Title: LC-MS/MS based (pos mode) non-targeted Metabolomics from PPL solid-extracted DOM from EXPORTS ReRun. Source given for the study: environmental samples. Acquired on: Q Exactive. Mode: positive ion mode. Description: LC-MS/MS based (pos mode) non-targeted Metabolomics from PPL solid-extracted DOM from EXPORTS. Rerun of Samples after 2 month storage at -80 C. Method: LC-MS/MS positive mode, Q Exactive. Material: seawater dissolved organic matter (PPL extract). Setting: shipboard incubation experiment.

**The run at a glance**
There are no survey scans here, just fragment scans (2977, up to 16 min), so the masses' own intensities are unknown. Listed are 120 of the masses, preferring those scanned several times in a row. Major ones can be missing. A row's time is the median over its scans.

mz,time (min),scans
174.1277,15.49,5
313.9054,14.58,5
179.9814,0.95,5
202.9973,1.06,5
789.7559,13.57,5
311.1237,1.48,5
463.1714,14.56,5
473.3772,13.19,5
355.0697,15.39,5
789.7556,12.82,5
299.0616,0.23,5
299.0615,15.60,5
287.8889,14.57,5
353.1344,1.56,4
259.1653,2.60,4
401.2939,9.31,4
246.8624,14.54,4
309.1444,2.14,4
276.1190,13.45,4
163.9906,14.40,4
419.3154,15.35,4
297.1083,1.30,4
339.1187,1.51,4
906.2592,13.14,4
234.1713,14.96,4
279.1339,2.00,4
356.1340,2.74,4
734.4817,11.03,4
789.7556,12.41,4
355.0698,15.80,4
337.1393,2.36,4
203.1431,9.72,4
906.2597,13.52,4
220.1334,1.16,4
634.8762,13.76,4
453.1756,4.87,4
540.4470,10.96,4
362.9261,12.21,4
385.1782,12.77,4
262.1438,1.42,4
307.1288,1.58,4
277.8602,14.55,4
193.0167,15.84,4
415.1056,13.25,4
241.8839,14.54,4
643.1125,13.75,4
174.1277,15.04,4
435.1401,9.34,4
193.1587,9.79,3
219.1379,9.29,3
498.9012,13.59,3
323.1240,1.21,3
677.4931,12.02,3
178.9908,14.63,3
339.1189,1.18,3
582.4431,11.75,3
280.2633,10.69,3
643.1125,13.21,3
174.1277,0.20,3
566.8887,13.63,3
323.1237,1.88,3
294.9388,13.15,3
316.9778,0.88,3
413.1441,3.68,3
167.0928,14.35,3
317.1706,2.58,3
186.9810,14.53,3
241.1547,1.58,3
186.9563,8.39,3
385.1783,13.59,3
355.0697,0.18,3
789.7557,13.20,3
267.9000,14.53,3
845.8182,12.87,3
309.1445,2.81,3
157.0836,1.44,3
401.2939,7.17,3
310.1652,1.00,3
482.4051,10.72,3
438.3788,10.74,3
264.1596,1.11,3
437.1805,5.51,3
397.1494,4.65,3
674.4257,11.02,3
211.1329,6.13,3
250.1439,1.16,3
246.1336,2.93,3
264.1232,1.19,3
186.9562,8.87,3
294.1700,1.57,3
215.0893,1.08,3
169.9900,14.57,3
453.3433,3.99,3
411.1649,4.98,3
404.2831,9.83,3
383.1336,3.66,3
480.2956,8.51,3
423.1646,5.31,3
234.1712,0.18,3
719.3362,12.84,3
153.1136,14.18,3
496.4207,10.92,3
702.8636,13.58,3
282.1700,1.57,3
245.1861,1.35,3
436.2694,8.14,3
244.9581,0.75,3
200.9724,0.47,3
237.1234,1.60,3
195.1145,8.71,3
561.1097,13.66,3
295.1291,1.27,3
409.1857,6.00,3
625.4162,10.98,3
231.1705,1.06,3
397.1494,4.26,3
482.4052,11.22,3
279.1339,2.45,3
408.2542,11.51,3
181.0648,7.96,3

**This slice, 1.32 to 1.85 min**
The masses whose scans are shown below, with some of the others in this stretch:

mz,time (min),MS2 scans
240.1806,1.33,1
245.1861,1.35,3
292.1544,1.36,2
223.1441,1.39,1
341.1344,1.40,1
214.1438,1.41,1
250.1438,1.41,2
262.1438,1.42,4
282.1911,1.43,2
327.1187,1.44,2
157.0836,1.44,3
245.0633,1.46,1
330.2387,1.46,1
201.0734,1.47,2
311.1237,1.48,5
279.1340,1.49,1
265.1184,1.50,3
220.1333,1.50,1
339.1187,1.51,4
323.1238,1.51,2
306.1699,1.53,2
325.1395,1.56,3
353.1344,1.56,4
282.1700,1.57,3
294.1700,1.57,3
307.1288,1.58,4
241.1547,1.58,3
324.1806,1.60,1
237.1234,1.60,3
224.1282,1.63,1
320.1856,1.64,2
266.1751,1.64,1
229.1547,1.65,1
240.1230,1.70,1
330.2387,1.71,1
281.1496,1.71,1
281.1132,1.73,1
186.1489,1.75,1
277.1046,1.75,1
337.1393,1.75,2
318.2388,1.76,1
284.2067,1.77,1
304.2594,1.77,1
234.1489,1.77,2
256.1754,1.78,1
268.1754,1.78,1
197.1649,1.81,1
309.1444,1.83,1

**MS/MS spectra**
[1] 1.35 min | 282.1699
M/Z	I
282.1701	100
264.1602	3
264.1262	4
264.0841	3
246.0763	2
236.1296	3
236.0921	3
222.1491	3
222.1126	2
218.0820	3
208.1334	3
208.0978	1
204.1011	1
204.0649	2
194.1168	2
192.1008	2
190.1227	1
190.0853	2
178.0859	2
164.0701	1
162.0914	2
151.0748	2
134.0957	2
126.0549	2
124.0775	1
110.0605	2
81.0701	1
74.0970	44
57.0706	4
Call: The ion is C15H24NO4+. Confidence 0.99.
Peak formulas, by exact mass: 57.0706 C4H9+; 74.0970 C4H12N+; 162.0914 C10H12NO+ loss of C5H12O3; 178.0859 C10H12NO2+ loss of C5H12O2; 208.1334 C12H18NO2+ loss of C3H6O2; 222.1126 C12H16NO3+ loss of C3H8O; 222.1491 C13H20NO2+ loss of C2H4O2; 264.1602 C15H22NO3+ loss of H2O; 282.1701 C15H24NO4+ (precursor)

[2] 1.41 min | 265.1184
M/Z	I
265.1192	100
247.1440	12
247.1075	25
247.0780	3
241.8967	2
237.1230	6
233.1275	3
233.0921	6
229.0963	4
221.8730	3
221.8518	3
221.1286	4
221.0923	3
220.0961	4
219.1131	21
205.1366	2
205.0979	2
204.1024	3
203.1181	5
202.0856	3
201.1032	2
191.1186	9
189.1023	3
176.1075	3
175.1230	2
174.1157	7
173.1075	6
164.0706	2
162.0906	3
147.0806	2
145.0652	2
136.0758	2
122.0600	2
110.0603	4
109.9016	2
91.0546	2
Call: The ion is C13H17N2O4+. Confidence 1.00.
Peak formulas, by exact mass: 91.0546 C7H7+ loss of C6H10N2O4; 110.0603 C6H8NO+ loss of C7H9NO3; 122.0600 C7H8NO+ loss of C6H9NO3; 136.0758 C8H10NO+ loss of C5H7NO3; 145.0652 C10H9O+ loss of C3H8N2O3; 147.0806 C10H11O+ loss of C3H6N2O3; 164.0706 C9H10NO2+ loss of C4H7NO2; 173.1075 C11H13N2+ loss of C2H4O4; 174.1157 C11H14N2+•; 175.1230 C11H15N2+ loss of C2H2O4; 176.1075 C11H14NO+ loss of C2H3NO3; 189.1023 C11H13N2O+ loss of C2H4O3; 191.1186 C11H15N2O+ loss of C2H2O3; 201.1032 C12H13N2O+ loss of CH2O2 + H2O; 203.1181 C12H15N2O+ loss of CH2O3; 204.1024 C12H14NO2+ loss of CH3NO2; 205.0979 C11H13N2O2+ loss of C2H4O2; 219.1131 C12H15N2O2+ loss of CH2O2; 221.0923 C11H13N2O3+ loss of C2H4O; 221.1286 C12H17N2O2+ loss of CO2; 233.0921 C12H13N2O3+ loss of CH4O; 237.1230 C12H17N2O3+ loss of CO; 247.1075 C13H15N2O3+ loss of H2O; 265.1192 C13H17N2O4+ (precursor)

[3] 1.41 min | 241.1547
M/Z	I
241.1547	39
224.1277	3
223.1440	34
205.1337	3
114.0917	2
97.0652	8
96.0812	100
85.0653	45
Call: The ion is C12H21N2O3+. Confidence 1.00.
Peak formulas, by exact mass: 85.0653 C5H9O+ loss of C7H12N2O2; 96.0812 C6H10N+ loss of C6H11NO3; 97.0652 C6H9O+ loss of C6H12N2O2; 223.1440 C12H19N2O2+ loss of H2O; 241.1547 C12H21N2O3+ (precursor)

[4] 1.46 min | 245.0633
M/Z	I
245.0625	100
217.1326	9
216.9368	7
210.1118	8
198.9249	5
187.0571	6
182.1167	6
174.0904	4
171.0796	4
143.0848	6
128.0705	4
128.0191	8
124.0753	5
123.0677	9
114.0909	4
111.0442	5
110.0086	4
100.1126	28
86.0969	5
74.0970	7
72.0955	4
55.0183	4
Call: Fragments with one fitting formula: 55.0183 C3H3O+.

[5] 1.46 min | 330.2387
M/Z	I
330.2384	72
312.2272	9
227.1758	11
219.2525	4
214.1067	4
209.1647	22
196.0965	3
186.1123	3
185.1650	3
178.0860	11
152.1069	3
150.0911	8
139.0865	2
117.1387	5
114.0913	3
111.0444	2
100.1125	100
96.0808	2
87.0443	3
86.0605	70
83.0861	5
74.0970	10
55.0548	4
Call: The ion is C16H32N3O4+. Confidence 0.99.
Peak formulas, by exact mass: 55.0548 C4H7+; 74.0970 C4H12N+; 83.0861 C6H11+; 86.0605 C4H8NO+; 100.1125 C6H14N+; 117.1387 C6H17N2+; 150.0911 C9H12NO+; 178.0860 C10H12NO2+; 209.1647 C12H21N2O+ loss of C4H11NO3; 227.1758 C12H23N2O2+ loss of C4H9NO2; 330.2384 C16H32N3O4+ (precursor)

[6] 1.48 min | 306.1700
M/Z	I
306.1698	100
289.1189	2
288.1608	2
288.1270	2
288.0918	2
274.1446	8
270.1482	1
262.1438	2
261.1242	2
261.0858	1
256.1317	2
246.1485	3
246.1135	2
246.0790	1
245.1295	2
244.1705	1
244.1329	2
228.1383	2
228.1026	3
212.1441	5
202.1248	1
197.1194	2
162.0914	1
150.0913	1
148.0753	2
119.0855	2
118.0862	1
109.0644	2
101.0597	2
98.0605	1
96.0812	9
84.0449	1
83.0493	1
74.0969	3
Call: Tentatively COC1CC=C2CCN3CCCC4(O)COC(=O)C=C4C23C1 or a related isomer (C17H23NO4, [M+H]+). Confidence 0.50.
Peak formulas, by exact mass: 74.0969 C4H12N+; 83.0493 C5H7O+; 84.0449 C4H6NO+; 96.0812 C6H10N+; 98.0605 C5H8NO+; 101.0597 C5H9O2+; 109.0644 C7H9O+ loss of C10H15NO3; 118.0862 C5H12NO2+ loss of C12H12O2; 119.0855 C9H11+ loss of C8H13NO4; 148.0753 C9H10NO+ loss of C8H14O3; 150.0913 C9H12NO+ loss of C8H12O3; 162.0914 C10H12NO+ loss of C7H12O3; 197.1194 C14H15N+•; 212.1441 C15H18N+ loss of C2H6O4; 228.1026 C14H14NO2+; 228.1383 C15H18NO+ loss of C2H6O3; 244.1329 C15H18NO2+ loss of C2H6O2; 244.1705 C16H22NO+ loss of CH2O3; 246.1135 C14H16NO3+ loss of C3H8O; 246.1485 C15H20NO2+ loss of C2H4O2; 262.1438 C15H20NO3+ loss of C2H4O; 274.1446 C16H20NO3+ loss of CH4O; 288.1608 C17H22NO3+ loss of H2O; 306.1698 C17H24NO4+ (precursor)
Candidates for C17H23NO4 [M+H]+, with the chance of each: COC1CC=C2CCN3CCCC4(O)COC(=O)C=C4C23C1, p=42%; COC1CC=C2CCN3CCCC4(CO)OC(=O)C=C4C23C1, p=10%; other, p=48%

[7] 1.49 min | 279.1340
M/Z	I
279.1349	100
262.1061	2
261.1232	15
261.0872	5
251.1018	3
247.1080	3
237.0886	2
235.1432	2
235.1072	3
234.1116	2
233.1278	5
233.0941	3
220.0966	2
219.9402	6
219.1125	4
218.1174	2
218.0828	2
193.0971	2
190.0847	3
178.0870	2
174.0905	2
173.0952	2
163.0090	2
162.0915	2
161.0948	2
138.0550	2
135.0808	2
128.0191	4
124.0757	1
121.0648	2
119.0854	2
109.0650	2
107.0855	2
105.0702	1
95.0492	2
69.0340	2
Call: Ion formula probably C14H19N2O4+. Confidence 0.57.
Peak formulas, by exact mass: 69.0340 C4H5O+; 95.0492 C6H7O+ loss of C8H12N2O3; 105.0702 C8H9+ loss of C6H10N2O4; 107.0855 C8H11+ loss of C6H8N2O4; 109.0650 C7H9O+ loss of C7H10N2O3; 119.0854 C9H11+ loss of C5H8N2O4; 121.0648 C8H9O+ loss of C6H10N2O3; 124.0757 C7H10NO+ loss of C7H9NO3; 135.0808 C9H11O+ loss of C5H8N2O3; 138.0550 C7H8NO2+ loss of C7H11NO2; 162.0915 C10H12NO+ loss of C4H7NO3; 178.0870 C10H12NO2+ loss of C4H7NO2; 193.0971 C10H13N2O2+ loss of C4H6O2; 218.1174 C13H16NO2+ loss of CH3NO2; 219.1125 C12H15N2O2+ loss of C2H4O2; 220.0966 C12H14NO3+ loss of C2H5NO; 235.1072 C12H15N2O3+ loss of C2H4O; 247.1080 C13H15N2O3+ loss of CH4O; 261.1232 C14H17N2O3+ loss of H2O; 279.1349 C14H19N2O4+ (precursor)

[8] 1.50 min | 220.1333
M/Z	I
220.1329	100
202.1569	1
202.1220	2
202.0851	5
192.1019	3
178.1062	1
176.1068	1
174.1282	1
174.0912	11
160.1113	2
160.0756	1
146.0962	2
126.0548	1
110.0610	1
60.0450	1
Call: The ion is C13H18NO2+. Confidence 1.00.
Peak formulas, by exact mass: 60.0450 C2H6NO+ loss of C11H12O; 110.0610 C6H8NO+ loss of C7H10O; 126.0548 C6H8NO2+ loss of C7H10; 146.0962 C10H12N+ loss of C3H6O2; 160.0756 C10H10NO+ loss of C3H8O; 174.0912 C11H12NO+ loss of C2H6O; 174.1282 C12H16N+ loss of CH2O2; 176.1068 C11H14NO+ loss of C2H4O; 192.1019 C11H14NO2+ loss of C2H4; 220.1329 C13H18NO2+ (precursor)

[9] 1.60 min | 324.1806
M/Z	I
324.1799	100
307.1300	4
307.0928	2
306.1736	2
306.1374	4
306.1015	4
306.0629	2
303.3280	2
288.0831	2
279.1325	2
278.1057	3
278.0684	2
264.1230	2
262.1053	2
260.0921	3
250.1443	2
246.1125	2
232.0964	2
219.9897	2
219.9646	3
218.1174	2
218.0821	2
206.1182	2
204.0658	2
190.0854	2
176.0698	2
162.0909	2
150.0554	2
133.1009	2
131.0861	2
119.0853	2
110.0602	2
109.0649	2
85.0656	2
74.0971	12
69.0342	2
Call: Ion formula probably C17H26NO5+.

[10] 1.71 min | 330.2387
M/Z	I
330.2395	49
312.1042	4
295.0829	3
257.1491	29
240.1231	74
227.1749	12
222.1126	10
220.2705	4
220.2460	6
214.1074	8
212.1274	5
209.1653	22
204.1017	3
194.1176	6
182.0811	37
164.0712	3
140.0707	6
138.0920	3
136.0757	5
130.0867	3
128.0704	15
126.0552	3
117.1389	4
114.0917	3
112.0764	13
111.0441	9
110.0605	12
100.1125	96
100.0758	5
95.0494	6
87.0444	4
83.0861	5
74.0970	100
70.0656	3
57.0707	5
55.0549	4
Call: The ion is C16H32N3O4+. A better scan would help confirm this. Confidence 0.92.
Peak formulas, by exact mass: 57.0707 C4H9+; 74.0970 C4H12N+; 83.0861 C6H11+; 95.0494 C6H7O+; 100.0758 C5H10NO+; 100.1125 C6H14N+; 110.0605 C6H8NO+; 111.0441 C6H7O2+; 112.0764 C6H10NO+; 128.0704 C6H10NO2+; 136.0757 C8H10NO+; 140.0707 C7H10NO2+ loss of C9H22N2O2; 209.1653 C12H21N2O+ loss of C4H11NO3; 214.1074 C10H16NO4+ loss of C6H16N2; 227.1749 C12H23N2O2+ loss of C4H9NO2; 257.1491 C12H21N2O4+ loss of C4H11N; 330.2395 C16H32N3O4+ (precursor)

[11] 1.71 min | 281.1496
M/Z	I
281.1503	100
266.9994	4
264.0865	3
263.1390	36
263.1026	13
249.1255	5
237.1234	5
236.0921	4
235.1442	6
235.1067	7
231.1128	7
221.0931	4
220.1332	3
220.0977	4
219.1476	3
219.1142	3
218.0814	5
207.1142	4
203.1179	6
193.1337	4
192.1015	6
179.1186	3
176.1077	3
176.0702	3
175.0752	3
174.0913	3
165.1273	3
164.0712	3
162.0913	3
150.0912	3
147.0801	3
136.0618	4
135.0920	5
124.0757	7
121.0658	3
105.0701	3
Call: Ion formula probably C14H21N2O4+. Confidence 0.70.
Peak formulas, by exact mass: 105.0701 C8H9+ loss of C6H12N2O4; 121.0658 C8H9O+ loss of C6H12N2O3; 124.0757 C7H10NO+ loss of C7H11NO3; 135.0920 C8H11N2+ loss of C6H10O4; 147.0801 C10H11O+ loss of C4H10N2O3; 150.0912 C9H12NO+ loss of C5H9NO3; 162.0913 C10H12NO+ loss of C4H9NO3; 164.0712 C9H10NO2+ loss of C5H11NO2; 165.1273 C11H17O+ loss of C3H4N2O3; 174.0913 C11H12NO+ loss of C3H9NO3; 175.0752 C11H11O2+ loss of C3H10N2O2; 176.0702 C10H10NO2+ loss of C4H11NO2; 176.1077 C11H14NO+ loss of C3H7NO3; 179.1186 C10H15N2O+ loss of C4H6O3; 192.1015 C11H14NO2+ loss of C3H7NO2; 193.1337 C11H17N2O+ loss of C3H4O3; 203.1179 C12H15N2O+ loss of C2H6O3; 218.0814 C12H12NO3+; 219.1142 C12H15N2O2+ loss of C2H6O2; 220.0977 C12H14NO3+ loss of C2H7NO; 220.1332 C13H18NO2+ loss of CH3NO2; 221.0931 C11H13N2O3+ loss of C3H8O; 231.1128 C13H15N2O2+; 235.1442 C13H19N2O2+ loss of CH2O2; 236.0921 C12H14NO4+ loss of C2H7N; 237.1234 C12H17N2O3+ loss of C2H4O; 263.1390 C14H19N2O3+ loss of H2O; 281.1503 C14H21N2O4+ (precursor)

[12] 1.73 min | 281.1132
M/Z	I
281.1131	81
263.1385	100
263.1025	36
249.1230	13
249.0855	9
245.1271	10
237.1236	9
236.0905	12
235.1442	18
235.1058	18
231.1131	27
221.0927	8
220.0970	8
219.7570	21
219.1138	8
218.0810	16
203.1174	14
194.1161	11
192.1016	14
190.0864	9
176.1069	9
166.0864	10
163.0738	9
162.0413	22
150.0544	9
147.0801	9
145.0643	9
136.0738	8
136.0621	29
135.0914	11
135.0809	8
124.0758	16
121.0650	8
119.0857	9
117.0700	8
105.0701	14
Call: The ion is C13H17N2O5+. A better scan would help confirm this.

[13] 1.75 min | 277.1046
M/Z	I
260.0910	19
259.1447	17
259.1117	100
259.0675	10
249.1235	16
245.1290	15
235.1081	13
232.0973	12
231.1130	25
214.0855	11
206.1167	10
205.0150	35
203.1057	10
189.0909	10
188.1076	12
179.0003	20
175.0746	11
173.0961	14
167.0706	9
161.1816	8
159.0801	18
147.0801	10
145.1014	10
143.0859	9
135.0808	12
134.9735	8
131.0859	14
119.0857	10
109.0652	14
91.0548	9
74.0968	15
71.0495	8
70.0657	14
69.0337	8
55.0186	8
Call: Fragments with one fitting formula: 167.0706 C9H11O3+, 145.1014 C11H13+, 135.0808 C9H11O+, 131.0859 C10H11+, 119.0857 C9H11+, 109.0652 C7H9O+, 91.0548 C7H7+, 74.0968 C4H12N+, 71.0495 C4H7O+, 70.0657 C4H8N+, 69.0337 C4H5O+.

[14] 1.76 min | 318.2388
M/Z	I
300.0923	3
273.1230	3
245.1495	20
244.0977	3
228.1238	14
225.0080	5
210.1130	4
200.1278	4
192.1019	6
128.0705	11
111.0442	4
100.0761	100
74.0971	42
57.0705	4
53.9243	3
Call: C15H32N3O4+; most likely C15H28N2O4 as [M+NH4]+. No structure assigned. A better scan would help confirm this. Confidence 0.81.
Peak formulas, by exact mass: 74.0971 C4H12N+; 100.0761 C5H10NO+; 111.0442 C6H7O2+; 128.0705 C6H10NO2+ loss of C9H22N2O2; 200.1278 C10H18NO3+ loss of C5H14N2O; 245.1495 C11H21N2O4+ loss of C4H11N

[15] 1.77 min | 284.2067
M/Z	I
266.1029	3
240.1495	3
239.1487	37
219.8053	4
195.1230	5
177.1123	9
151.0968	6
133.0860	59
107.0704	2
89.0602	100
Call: [M+NH4]+ of C12H26O6; best candidate, uncertain: 3,6,9,12,15-Pentaoxaheptadecan-1-ol, CCOCCOCCOCCOCCOCCO. Confidence 0.54.
Peak formulas, by exact mass: 89.0602 C4H9O2+; 133.0860 C6H13O3+; 151.0968 C6H15O4+ loss of C6H15NO2; 195.1230 C8H19O5+ loss of C4H11NO; 239.1487 C10H23O6+ loss of C2H7N
Candidates for C12H26O6 [M+NH4]+, with the chance of each: 3,6,9,12,15-Pentaoxaheptadecan-1-ol, CCOCCOCCOCCOCCOCCO, p=54%; other, p=46%

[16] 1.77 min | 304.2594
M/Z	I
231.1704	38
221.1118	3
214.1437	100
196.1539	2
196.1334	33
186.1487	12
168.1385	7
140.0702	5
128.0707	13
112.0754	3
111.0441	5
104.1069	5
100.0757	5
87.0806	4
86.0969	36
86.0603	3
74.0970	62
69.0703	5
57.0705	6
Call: Ion formula probably C15H34N3O3+. A better scan would help confirm this. Confidence 0.83.
Peak formulas, by exact mass: 57.0705 C4H9+; 69.0703 C5H9+; 74.0970 C4H12N+; 86.0969 C5H12N+; 87.0806 C5H11O+; 100.0757 C5H10NO+; 104.1069 C5H14NO+; 111.0441 C6H7O2+; 128.0707 C6H10NO2+; 140.0702 C7H10NO2+; 186.1487 C10H20NO2+ loss of C5H14N2O; 231.1704 C11H23N2O3+ loss of C4H11N

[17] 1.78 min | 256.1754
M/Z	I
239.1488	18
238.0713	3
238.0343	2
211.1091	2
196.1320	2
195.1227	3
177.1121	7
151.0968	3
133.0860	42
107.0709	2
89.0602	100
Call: [M+NH4]+ of C10H22O6, probably pentaethylene glycol, OCCOCCOCCOCCOCCO. Confidence 0.90. Likely class: Organooxygen compounds.
Peak formulas, by exact mass: 89.0602 C4H9O2+ (*CCOCCO); 133.0860 C6H13O3+ (*CCOCCOCCO); 177.1121 C8H17O4+ (*CCOCCOCCOCCO); 239.1488 C10H23O6+ loss of NH3
Candidates for C10H22O6 [M+NH4]+, with the chance of each: pentaethylene glycol, OCCOCCOCCOCCOCCO, p=90%; other, p=10%

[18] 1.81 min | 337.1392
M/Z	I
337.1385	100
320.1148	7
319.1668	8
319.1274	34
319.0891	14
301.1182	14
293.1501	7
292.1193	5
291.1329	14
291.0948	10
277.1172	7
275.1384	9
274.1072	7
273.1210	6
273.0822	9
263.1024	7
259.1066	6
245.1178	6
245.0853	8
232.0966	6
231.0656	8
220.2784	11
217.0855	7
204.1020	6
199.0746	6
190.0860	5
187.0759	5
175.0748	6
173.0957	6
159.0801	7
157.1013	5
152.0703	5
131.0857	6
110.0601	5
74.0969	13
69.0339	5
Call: Ion formula probably C16H21N2O6+. A better scan would help confirm this. Confidence 0.83.
Peak formulas, by exact mass: 69.0339 C4H5O+; 74.0969 C4H12N+; 110.0601 C6H8NO+; 131.0857 C10H11+; 152.0703 C8H10NO2+ loss of C8H11NO4; 157.1013 C12H13+ loss of C4H8N2O6; 159.0801 C11H11O+ loss of C5H10N2O5; 173.0957 C12H13O+ loss of C4H8N2O5; 175.0748 C11H11O2+ loss of C5H10N2O4; 187.0759 C12H11O2+ loss of C4H10N2O4; 190.0860 C11H12NO2+ loss of C5H9NO4; 204.1020 C12H14NO2+ loss of C4H7NO4; 217.0855 C13H13O3+ loss of C3H8N2O3; 231.0656 C13H11O4+ loss of C3H10N2O2; 232.0966 C13H14NO3+ loss of C3H7NO3; 245.1178 C15H17O3+ loss of CH4N2O3; 263.1024 C13H15N2O4+ loss of C3H6O2; 273.1210 C12H19NO6+•; 274.1072 C15H16NO4+ loss of CH5NO2; 292.1193 C15H18NO5+ loss of CH3NO; 293.1501 C15H21N2O4+ loss of CO2; 301.1182 C16H17N2O4+ loss of 2 H2O; 337.1385 C16H21N2O6+ (precursor)

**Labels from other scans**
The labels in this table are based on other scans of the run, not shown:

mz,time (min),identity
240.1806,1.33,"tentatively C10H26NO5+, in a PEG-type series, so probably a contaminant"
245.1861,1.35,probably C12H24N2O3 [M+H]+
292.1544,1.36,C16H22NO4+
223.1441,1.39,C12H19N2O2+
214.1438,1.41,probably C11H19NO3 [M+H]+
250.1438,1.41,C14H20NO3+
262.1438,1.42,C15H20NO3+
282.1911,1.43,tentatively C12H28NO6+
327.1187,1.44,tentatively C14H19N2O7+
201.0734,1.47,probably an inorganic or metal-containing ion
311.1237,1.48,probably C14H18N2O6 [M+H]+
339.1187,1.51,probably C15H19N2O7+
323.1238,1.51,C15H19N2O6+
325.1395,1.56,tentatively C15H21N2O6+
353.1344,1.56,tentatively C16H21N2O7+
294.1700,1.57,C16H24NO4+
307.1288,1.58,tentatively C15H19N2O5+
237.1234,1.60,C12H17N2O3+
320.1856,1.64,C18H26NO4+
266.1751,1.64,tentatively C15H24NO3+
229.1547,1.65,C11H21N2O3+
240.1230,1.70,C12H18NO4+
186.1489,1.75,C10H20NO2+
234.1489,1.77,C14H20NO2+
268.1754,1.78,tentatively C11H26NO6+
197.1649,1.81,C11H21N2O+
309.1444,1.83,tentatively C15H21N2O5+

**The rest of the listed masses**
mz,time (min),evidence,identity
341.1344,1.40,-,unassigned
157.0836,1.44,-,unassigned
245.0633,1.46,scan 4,unassigned
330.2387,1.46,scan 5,C16H32N3O4+
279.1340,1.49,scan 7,tentatively C14H19N2O4+
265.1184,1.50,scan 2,C13H17N2O4+
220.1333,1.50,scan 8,C13H18NO2+
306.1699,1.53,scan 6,"tentatively COC1CC=C2CCN3CCCC4(O)COC(=O)C=C4C23C1 or an isomer, C17H23NO4 [M+H]+"
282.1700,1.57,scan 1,C15H24NO4+
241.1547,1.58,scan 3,C12H21N2O3+
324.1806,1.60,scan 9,tentatively C17H26NO5+
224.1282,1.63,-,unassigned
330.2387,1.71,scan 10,probably C16H32N3O4+
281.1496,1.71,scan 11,tentatively C14H21N2O4+
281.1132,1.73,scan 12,probably C13H17N2O5+
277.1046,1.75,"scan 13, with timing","probably [M+K]+ of the molecule that gives 256.1754 (likely pentaethylene glycol), usually a lab contaminant"
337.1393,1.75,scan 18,tentatively C16H21N2O6+
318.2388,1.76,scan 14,probably C15H28N2O4 [M+NH4]+
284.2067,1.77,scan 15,"tentatively 3,6,9,12,15-Pentaoxaheptadecan-1-ol, C12H26O6 [M+NH4]+, usually a lab contaminant"
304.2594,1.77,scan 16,tentatively C15H34N3O3+
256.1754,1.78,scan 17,"likely pentaethylene glycol, C10H22O6 [M+NH4]+, usually a lab contaminant"

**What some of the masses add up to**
- At 1.78 min, 2 masses probably come from one molecule, likely pentaethylene glycol (C10H22O6), usually a lab contaminant: 256.1754 [M+NH4]+ and 277.1046 [M+K]+.